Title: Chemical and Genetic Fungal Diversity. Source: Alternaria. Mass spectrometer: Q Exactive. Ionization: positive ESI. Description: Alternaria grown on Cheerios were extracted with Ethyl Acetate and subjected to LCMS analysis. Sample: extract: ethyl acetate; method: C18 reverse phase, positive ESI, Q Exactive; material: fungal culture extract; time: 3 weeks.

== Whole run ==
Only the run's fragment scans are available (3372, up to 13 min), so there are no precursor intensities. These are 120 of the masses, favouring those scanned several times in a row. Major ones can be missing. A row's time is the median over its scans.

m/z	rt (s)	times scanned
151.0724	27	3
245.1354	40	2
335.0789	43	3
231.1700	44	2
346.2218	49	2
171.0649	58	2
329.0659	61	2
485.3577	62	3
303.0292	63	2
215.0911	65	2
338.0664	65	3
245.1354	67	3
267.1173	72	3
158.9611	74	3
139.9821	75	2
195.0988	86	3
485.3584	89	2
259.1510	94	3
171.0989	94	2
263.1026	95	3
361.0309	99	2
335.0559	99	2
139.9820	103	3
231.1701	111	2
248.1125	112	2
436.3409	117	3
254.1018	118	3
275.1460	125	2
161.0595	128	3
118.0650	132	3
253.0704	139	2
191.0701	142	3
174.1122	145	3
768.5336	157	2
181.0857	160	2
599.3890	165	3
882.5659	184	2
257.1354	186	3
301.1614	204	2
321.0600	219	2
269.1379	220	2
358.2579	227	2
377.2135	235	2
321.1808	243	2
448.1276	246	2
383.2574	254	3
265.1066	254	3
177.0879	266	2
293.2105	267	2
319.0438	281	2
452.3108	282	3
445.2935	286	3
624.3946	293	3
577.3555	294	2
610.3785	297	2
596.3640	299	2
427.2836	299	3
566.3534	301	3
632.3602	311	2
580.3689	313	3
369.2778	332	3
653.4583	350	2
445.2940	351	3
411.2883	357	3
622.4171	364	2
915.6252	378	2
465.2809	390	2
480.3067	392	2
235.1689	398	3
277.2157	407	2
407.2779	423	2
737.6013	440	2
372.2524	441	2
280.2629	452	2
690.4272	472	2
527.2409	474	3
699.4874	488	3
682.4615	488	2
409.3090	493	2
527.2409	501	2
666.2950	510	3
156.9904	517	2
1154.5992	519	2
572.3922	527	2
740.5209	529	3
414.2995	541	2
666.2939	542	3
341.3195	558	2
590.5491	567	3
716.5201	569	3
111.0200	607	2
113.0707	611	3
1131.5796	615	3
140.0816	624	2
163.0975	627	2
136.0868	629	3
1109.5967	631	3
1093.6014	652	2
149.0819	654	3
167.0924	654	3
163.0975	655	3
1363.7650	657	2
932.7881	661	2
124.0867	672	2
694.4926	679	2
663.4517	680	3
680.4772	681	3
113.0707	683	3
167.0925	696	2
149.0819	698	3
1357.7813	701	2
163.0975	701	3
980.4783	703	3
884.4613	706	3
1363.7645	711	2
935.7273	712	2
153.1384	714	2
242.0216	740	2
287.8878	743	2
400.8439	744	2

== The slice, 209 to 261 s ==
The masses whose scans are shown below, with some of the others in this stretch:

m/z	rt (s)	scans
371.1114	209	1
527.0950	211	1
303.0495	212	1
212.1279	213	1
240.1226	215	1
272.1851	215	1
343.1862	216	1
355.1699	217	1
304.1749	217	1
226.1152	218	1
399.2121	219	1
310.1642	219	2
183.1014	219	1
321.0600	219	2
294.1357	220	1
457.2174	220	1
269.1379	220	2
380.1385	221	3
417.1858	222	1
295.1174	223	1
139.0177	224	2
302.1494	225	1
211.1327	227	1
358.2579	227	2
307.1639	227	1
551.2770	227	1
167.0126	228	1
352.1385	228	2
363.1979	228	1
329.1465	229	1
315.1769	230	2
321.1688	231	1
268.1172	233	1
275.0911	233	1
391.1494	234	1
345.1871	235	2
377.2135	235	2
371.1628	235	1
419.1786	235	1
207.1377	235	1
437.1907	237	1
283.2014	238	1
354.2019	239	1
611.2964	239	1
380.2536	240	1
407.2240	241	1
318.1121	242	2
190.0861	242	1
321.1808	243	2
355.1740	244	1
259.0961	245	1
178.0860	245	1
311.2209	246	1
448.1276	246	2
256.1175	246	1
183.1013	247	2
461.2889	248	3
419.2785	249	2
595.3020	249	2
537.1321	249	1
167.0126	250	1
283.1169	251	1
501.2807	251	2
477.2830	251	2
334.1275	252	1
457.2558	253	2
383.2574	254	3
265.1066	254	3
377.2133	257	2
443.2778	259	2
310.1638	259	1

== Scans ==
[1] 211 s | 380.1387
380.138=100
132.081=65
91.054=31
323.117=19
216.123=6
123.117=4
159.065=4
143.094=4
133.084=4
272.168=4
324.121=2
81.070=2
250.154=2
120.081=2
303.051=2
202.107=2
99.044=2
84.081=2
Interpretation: [M+H]+ of C24H17N3O2; best candidate, uncertain: Benzomalvin B, CN1C(=O)c2ccccc2-n2c(nc3ccccc3c2=O)C1=Cc1ccccc1. Estimated probability 0.69. Class: Pyrimidodiazepines.
Structure candidates for C24H17N3O2 [M+H]+, most likely first:
- 69% Benzomalvin B, CN1C(=O)c2ccccc2-n2c(nc3ccccc3c2=O)C1=Cc1ccccc1
- 31% something else
Assigned peaks:
- 380.138: C24H18N3O2+ (precursor)
- 323.117: C22H15N2O+
- 132.081: C9H10N+
- 91.054: C7H7+

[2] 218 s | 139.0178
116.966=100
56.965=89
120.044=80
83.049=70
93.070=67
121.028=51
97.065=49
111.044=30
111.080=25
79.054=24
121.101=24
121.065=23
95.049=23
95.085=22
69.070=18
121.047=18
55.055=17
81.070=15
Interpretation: By mass alone: 55.055 C4H7+.

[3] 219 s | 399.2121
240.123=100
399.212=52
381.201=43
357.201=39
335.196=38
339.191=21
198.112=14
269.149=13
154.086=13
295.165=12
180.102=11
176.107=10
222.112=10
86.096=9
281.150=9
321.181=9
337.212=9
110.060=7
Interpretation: Ion C19H31N2O7+, likely [M+H]+ of C19H30N2O7; structure open. Estimated probability 0.89.
Assigned peaks:
- 399.212: C19H31N2O7+ (precursor)
- 381.201: C19H29N2O6+
- 357.201: C17H29N2O6+
- 339.191: C17H27N2O5+
- 337.212: C18H29N2O4+
- 335.196: C18H27N2O4+
- 321.181: C17H25N2O4+
- 295.165: C15H23N2O4+
- 281.150: C14H21N2O4+
- 269.149: C13H21N2O4+
- 240.123: C12H18NO4+
- 222.112: C12H16NO3+
- 198.112: C10H16NO3+
- 180.102: C10H14NO2+
- 176.107: C11H14NO+
- 154.086: C8H12NO2+
- 110.060: C6H8NO+
- 86.096: C5H12N+

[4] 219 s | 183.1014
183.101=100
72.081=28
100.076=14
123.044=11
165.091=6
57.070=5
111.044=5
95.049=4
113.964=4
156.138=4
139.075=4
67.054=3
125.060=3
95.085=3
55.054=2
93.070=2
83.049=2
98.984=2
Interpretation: Composition C10H15O3+; not identified further.

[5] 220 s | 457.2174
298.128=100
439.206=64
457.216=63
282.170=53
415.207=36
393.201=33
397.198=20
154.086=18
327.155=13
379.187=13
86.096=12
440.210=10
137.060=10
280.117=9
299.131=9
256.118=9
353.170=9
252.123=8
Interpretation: Ion C21H33N2O9+, likely [M+H]+ of C21H32N2O9; structure open. Estimated probability 0.95. Class: Carboxylic acids and derivatives.
Assigned peaks:
- 457.216: C21H33N2O9+ (precursor)
- 439.206: C21H31N2O8+
- 415.207: C19H31N2O8+
- 397.198: C19H29N2O7+
- 393.201: C20H29N2O6+
- 379.187: C19H27N2O6+
- 353.170: C17H25N2O6+
- 327.155: C15H23N2O6+
- 298.128: C14H20NO6+
- 282.170: C15H24NO4+
- 280.117: C14H18NO5+
- 256.118: C12H18NO5+
- 252.123: C13H18NO4+
- 154.086: C8H12NO2+
- 137.060: C8H9O2+
- 86.096: C5H12N+

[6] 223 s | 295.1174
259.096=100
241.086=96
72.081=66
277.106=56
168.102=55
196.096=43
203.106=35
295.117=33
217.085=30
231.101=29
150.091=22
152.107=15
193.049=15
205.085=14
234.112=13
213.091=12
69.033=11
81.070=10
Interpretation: Ion formula probably C15H19O6+. Estimated probability 0.89.
Assigned peaks:
- 295.117: C15H19O6+ (precursor)
- 277.106: C15H17O5+
- 259.096: C15H15O4+
- 241.086: C15H13O3+
- 231.101: C14H15O3+
- 217.085: C13H13O3+
- 213.091: C14H13O2+
- 205.085: C12H13O3+
- 203.106: C13H15O2+
- 193.049: C10H9O4+
- 81.070: C6H9+
- 69.033: C4H5O+

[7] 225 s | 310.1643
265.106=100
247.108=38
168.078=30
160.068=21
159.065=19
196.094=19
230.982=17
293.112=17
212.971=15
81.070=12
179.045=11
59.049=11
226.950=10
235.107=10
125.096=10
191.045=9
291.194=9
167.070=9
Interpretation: Ion C16H24NO5+, likely [M+NH4]+ of C16H20O5; structure open. Estimated probability 0.79.
Assigned peaks:
- 265.106: C14H17O5+
- 168.078: C9H12O3+•
- 167.070: C9H11O3+
- 159.065: C7H11O4+
- 125.096: C8H13O+
- 81.070: C6H9+
- 59.049: C3H7O+

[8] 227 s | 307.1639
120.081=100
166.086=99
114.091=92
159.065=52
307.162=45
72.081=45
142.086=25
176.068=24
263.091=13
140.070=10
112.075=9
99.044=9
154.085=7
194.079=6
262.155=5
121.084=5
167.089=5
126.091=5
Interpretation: Tentatively Acetyl-valyl-phenylalanine, CC(=O)NC(C(=O)NC(Cc1ccccc1)C(=O)O)C(C)C or a related isomer (C16H22N2O4, [M+H]+). Estimated probability 0.54. Class: Carboxylic acids and derivatives.
Assigned peaks:
- 307.162: C16H23N2O4+ (precursor)
- 166.086: C9H12NO2+
- 159.065: C7H11O4+
- 142.086: C7H12NO2+
- 140.070: C7H10NO2+
- 126.091: C7H12NO+
- 120.081: C8H10N+
- 114.091: C6H12NO+
- 112.075: C6H10NO+
- 99.044: C5H7O2+
- 72.081: C4H10N+

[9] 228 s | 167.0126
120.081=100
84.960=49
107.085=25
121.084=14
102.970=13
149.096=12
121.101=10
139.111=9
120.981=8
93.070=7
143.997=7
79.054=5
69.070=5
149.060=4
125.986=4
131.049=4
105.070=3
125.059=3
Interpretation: Reads as inorganic or metal-containing ion. This scan alone may not settle the call. Estimated probability 0.78.

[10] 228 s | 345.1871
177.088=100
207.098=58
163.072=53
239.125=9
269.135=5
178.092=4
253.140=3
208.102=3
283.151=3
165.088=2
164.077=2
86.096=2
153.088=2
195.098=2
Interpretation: Ion formula probably C15H30NaO7+. This ion alone may not settle the call. Estimated probability 0.54.
Assigned peaks:
- 269.135: C12H22NaO5+
- 239.125: C11H20NaO4+

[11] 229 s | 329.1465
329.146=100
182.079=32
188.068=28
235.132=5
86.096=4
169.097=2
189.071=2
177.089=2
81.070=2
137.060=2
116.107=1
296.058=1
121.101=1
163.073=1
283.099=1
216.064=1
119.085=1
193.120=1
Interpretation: Appears at about the same time as scan 8, and together they fit one molecule, C16H22N2O4, as [M+H]+ there and [M+Na]+ here. The ion is then C16H22N2NaO4+.
Assigned peaks:
- 329.146: C16H22N2NaO4+ (precursor)
- 235.132: C14H19O3+
- 216.064: C12H10NO3+
- 188.068: C9H11NNaO2+
- 182.079: C7H13NNaO3+
- 177.089: C9H14NaO2+
- 169.097: C8H13N2O2+
- 163.073: C8H12NaO2+
- 137.060: C8H9O2+
- 121.101: C9H13+
- 119.085: C9H11+
- 116.107: C6H14NO+
- 86.096: C5H12N+
- 81.070: C6H9+

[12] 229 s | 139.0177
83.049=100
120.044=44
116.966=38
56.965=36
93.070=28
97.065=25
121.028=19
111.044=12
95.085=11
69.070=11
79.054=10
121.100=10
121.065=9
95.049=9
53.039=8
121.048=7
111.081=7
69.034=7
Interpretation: Likely calcium adduct ion: CaC4H7N2O+. This scan alone may not settle the call. Estimated probability 0.77.

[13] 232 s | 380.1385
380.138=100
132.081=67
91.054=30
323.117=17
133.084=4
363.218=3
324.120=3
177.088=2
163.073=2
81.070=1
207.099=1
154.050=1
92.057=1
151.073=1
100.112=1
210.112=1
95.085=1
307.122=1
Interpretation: Likely Benzomalvin B, CN1C(=O)c2ccccc2-n2c(nc3ccccc3c2=O)C1=Cc1ccccc1 (C24H17N3O2, [M+H]+). Estimated probability 0.88. Class: Pyrimidodiazepines.
Structure candidates for C24H17N3O2 [M+H]+, most likely first:
- 88% Benzomalvin B, CN1C(=O)c2ccccc2-n2c(nc3ccccc3c2=O)C1=Cc1ccccc1
- 12% something else
Assigned peaks:
- 380.138: C24H18N3O2+ (precursor)
- 323.117: C22H15N2O+
- 132.081: C9H10N+
- 91.054: C7H7+ benzyl/tropylium

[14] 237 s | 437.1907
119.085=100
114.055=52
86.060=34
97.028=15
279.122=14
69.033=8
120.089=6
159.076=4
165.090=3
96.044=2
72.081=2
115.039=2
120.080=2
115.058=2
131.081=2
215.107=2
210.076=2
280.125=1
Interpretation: Candidate ion formulas, none certain: C21H29N2O8+, score 0.64. Top candidate: [M+H]+ of C21H28N2O8. If C21H29N2O8+: assigned product ions: 279.122 C15H19O5+, 159.076 C6H11N2O3+, 119.085 C9H11+, 114.055 C5H8NO2+, 97.028 C5H5O2+, 86.060 C4H8NO+, 69.033 C4H5O+.

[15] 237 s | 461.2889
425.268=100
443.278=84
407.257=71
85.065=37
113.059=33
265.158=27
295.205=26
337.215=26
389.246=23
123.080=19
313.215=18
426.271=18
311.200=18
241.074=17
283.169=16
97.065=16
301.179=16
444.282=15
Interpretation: Losses from the precursor: H2O to 443.278, 2 H2O to 425.268, 3 H2O to 407.257. By mass alone: 123.080 C8H11O+, 113.059 C6H9O2+, 97.065 C6H9O+, 85.065 C5H9O+.

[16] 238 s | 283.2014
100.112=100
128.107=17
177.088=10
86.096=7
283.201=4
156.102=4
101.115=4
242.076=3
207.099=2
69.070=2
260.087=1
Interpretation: Ion formula probably C15H27N2O3+. This ion alone may not settle the call. Estimated probability 0.72.
Assigned peaks:
- 283.201: C15H27N2O3+ (precursor)
- 128.107: C7H14NO+
- 100.112: C6H14N+
- 86.096: C5H12N+

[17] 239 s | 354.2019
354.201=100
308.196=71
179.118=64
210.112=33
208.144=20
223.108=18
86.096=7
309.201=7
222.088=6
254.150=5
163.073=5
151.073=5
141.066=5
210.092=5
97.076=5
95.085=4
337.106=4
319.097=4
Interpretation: Level 4: C17H27N3O5 | [M+H]+.
Assigned peaks:
- 354.201: C17H28N3O5+ (precursor)
- 308.196: C16H26N3O3+
- 254.150: C12H20N3O3+
- 223.108: C11H15N2O3+
- 210.112: C11H16NO3+
- 210.092: C14H12NO+
- 208.144: C11H18N3O+
- 179.118: C10H15N2O+
- 141.066: C6H9N2O2+
- 97.076: C5H9N2+
- 95.085: C7H11+
- 86.096: C5H12N+

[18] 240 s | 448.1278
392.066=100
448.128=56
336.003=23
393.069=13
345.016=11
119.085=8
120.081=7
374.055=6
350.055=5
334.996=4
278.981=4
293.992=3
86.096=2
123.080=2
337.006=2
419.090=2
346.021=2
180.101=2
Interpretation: Reads as metal adduct ion. Estimated probability 0.50.

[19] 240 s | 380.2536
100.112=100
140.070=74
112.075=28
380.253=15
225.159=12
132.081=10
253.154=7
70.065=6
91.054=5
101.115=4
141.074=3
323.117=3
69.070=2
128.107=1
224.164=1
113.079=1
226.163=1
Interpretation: Composition C20H34N3O4+; not identified further. Estimated probability 0.98.
Assigned peaks:
- 380.253: C20H34N3O4+ (precursor)
- 253.154: C13H21N2O3+
- 225.159: C12H21N2O2+
- 140.070: C7H10NO2+
- 132.081: C9H10N+
- 112.075: C6H10NO+
- 100.112: C6H14N+
- 91.054: C7H7+
- 70.065: C4H8N+

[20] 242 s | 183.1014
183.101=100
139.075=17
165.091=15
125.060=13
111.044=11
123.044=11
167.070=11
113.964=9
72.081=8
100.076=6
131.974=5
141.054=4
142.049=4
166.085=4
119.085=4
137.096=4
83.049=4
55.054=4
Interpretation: Ion C10H15O3+, likely [M+H]+ of C10H14O3; structure open. Estimated probability 0.87.
Assigned peaks:
- 183.101: C10H15O3+ (precursor)
- 167.070: C9H11O3+
- 165.091: C10H13O2+
- 141.054: C7H9O3+
- 139.075: C8H11O2+
- 137.096: C9H13O+
- 125.060: C7H9O2+
- 123.044: C7H7O2+
- 119.085: C9H11+
- 111.044: C6H7O2+
- 83.049: C5H7O+
- 55.054: C4H7+

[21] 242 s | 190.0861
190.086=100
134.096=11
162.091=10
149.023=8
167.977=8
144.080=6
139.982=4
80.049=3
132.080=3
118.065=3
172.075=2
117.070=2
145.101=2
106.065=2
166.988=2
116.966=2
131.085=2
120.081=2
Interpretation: Composition C11H12NO2+; not identified further. Estimated probability 0.99.
Assigned peaks:
- 190.086: C11H12NO2+ (precursor)
- 172.075: C11H10NO+
- 162.091: C10H12NO+
- 144.080: C10H10N+
- 134.096: C9H12N+
- 132.080: C9H10N+
- 131.085: C10H11+
- 120.081: C8H10N+
- 118.065: C8H8N+
- 117.070: C9H9+
- 106.065: C7H8N+
- 80.049: C5H6N+

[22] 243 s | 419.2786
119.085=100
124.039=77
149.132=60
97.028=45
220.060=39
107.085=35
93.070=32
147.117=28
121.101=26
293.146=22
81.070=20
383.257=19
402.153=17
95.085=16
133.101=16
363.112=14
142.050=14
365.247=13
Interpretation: Losses from the precursor: 2 H2O to 383.257, 3 H2O to 365.247. By mass alone: 149.132 C11H17+, 147.117 C11H15+, 142.050 C6H8NO3+, 133.101 C10H13+, 124.039 C6H6NO2+, 121.101 C9H13+, 119.085 C9H11+, 107.085 C8H11+, 97.028 C5H5O2+, 95.085 C7H11+, 93.070 C7H9+, 81.070 C6H9+.

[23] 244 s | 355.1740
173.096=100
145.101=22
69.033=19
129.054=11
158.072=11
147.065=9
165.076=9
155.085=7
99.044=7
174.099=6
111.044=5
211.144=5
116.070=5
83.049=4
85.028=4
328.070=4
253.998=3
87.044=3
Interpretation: Ion C18H27O7+, likely [M+H]+ of C18H26O7; structure open. Estimated probability 0.93.
Assigned peaks:
- 173.096: C12H13O+
- 165.076: C6H13O5+
- 158.072: C11H10O+•
- 155.085: C12H11+
- 147.065: C6H11O4+
- 145.101: C11H13+
- 129.054: C6H9O3+
- 111.044: C6H7O2+
- 99.044: C5H7O2+
- 83.049: C5H7O+
- 69.033: C4H5O+

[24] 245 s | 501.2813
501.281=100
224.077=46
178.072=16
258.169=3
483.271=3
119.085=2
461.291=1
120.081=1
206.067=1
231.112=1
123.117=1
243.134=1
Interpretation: Ion formula probably C27H42NaO7+. This scan alone may not settle the call.

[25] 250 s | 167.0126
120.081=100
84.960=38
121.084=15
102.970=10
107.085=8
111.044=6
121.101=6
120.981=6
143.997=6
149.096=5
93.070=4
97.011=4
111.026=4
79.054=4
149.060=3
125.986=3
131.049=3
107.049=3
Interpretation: Likely calcium adduct ion: CaC5H7N2O2+. This scan alone may not settle the call. Estimated probability 0.74.

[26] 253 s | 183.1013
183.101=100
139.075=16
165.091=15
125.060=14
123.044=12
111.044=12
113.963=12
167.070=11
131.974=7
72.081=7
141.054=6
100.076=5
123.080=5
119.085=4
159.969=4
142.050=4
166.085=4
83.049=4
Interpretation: Ion C10H15O3+, likely [M+H]+ of C10H14O3; structure open. Estimated probability 0.86.
Assigned peaks:
- 183.101: C10H15O3+ (precursor)
- 167.070: C9H11O3+
- 165.091: C10H13O2+
- 141.054: C7H9O3+
- 139.075: C8H11O2+
- 125.060: C7H9O2+
- 123.080: C8H11O+
- 123.044: C7H7O2+
- 119.085: C9H11+
- 111.044: C6H7O2+
- 83.049: C5H7O+

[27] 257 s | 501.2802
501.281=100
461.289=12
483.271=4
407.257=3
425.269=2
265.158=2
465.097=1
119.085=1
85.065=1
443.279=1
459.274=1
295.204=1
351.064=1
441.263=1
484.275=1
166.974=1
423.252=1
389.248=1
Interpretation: Ion C27H42NaO7+, likely [M+Na]+ of C27H42O7; structure open. Estimated probability 0.93.
Assigned peaks:
- 501.281: C27H42NaO7+ (precursor)
- 483.271: C27H40NaO6+
- 461.289: C27H41O6+
- 459.274: C27H39O6+
- 443.279: C27H39O5+
- 441.263: C27H37O5+
- 425.269: C27H37O4+
- 423.252: C27H35O4+
- 407.257: C27H35O3+
- 295.204: C21H27O+
- 265.158: C19H21O+
- 119.085: C9H11+
- 85.065: C5H9O+

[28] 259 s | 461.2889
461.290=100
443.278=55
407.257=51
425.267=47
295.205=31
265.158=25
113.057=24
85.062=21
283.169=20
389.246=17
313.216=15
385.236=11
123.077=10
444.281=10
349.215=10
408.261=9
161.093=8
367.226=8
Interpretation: Ion C27H41O6+, likely [M+H]+ of C27H40O6; structure open. Estimated probability 0.75.
Assigned peaks:
- 461.290: C27H41O6+ (precursor)
- 443.278: C27H39O5+
- 425.267: C27H37O4+
- 407.257: C27H35O3+
- 389.246: C27H33O2+
- 385.236: C24H33O4+
- 367.226: C24H31O3+
- 349.215: C24H29O2+
- 313.216: C21H29O2+
- 295.205: C21H27O+
- 283.169: C19H23O2+

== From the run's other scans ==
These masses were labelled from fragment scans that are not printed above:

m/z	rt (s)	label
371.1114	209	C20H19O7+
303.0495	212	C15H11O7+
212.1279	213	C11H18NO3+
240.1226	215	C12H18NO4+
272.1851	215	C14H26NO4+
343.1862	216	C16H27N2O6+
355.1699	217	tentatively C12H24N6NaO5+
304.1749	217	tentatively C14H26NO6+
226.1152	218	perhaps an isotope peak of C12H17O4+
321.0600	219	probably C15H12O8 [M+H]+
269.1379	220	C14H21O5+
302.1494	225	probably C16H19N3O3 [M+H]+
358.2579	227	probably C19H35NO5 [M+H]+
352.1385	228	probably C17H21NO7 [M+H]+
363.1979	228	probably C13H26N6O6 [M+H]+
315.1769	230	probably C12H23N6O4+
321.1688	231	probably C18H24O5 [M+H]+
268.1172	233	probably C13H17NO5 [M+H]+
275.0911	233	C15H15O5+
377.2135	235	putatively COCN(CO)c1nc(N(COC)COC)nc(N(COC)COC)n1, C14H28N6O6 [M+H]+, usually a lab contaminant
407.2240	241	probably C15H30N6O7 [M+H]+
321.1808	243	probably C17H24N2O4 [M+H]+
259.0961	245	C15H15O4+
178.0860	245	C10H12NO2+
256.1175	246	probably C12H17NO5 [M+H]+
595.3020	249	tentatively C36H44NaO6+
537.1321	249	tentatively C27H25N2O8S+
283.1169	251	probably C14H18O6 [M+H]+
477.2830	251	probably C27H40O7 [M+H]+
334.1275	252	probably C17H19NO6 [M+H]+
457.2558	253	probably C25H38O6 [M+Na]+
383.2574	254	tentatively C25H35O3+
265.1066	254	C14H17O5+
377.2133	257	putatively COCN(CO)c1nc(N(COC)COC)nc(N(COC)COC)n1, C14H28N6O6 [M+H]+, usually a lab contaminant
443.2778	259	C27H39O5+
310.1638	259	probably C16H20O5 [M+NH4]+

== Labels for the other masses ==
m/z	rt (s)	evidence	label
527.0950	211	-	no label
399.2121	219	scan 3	probably C19H30N2O7 [M+H]+
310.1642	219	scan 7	probably C16H20O5 [M+NH4]+
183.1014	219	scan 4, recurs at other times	probably C10H15O3+ (perhaps background, or a peak's tail)
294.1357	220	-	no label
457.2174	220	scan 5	probably C21H32N2O9 [M+H]+
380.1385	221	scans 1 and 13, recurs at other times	likely Benzomalvin B, C24H17N3O2 [M+H]+ (perhaps background, or a peak's tail)
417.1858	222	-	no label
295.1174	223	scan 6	tentatively C15H19O6+
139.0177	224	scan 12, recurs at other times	probably a calcium adduct ion (perhaps background, or a peak's tail)
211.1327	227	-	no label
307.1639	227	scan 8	tentatively Acetyl-valyl-phenylalanine or an isomer, C16H22N2O4 [M+H]+
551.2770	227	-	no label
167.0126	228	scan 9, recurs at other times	probably an inorganic or metal-containing ion (perhaps background, or a peak's tail)
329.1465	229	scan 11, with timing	probably [M+Na]+ of the molecule that gives 307.1639 (tentatively Acetyl-valyl-phenylalanine or an isomer)
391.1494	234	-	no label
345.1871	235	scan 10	tentatively C15H30NaO7+
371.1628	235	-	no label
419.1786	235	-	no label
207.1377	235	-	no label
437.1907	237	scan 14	no label
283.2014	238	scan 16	tentatively C15H27N2O3+
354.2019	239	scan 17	probably C17H27N3O5 [M+H]+
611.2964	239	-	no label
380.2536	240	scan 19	C20H34N3O4+
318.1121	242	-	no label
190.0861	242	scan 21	C11H12NO2+
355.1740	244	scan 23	probably C18H26O7 [M+H]+
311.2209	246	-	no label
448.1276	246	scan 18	probably a metal adduct ion
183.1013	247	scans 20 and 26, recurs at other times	probably C10H14O3 [M+H]+ (perhaps background, or a peak's tail)
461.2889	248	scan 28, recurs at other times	probably C27H40O6 [M+H]+ (perhaps background, or a peak's tail)
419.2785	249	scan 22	no label
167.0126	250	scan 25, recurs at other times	probably a calcium adduct ion (perhaps background, or a peak's tail)
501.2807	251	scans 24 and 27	probably C27H42O7 [M+Na]+

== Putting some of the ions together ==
- At 227 s, 2 masses probably come from one molecule, tentatively Acetyl-valyl-phenylalanine or an isomer (C16H22N2O4): 307.1639 [M+H]+ and 329.1465 [M+Na]+.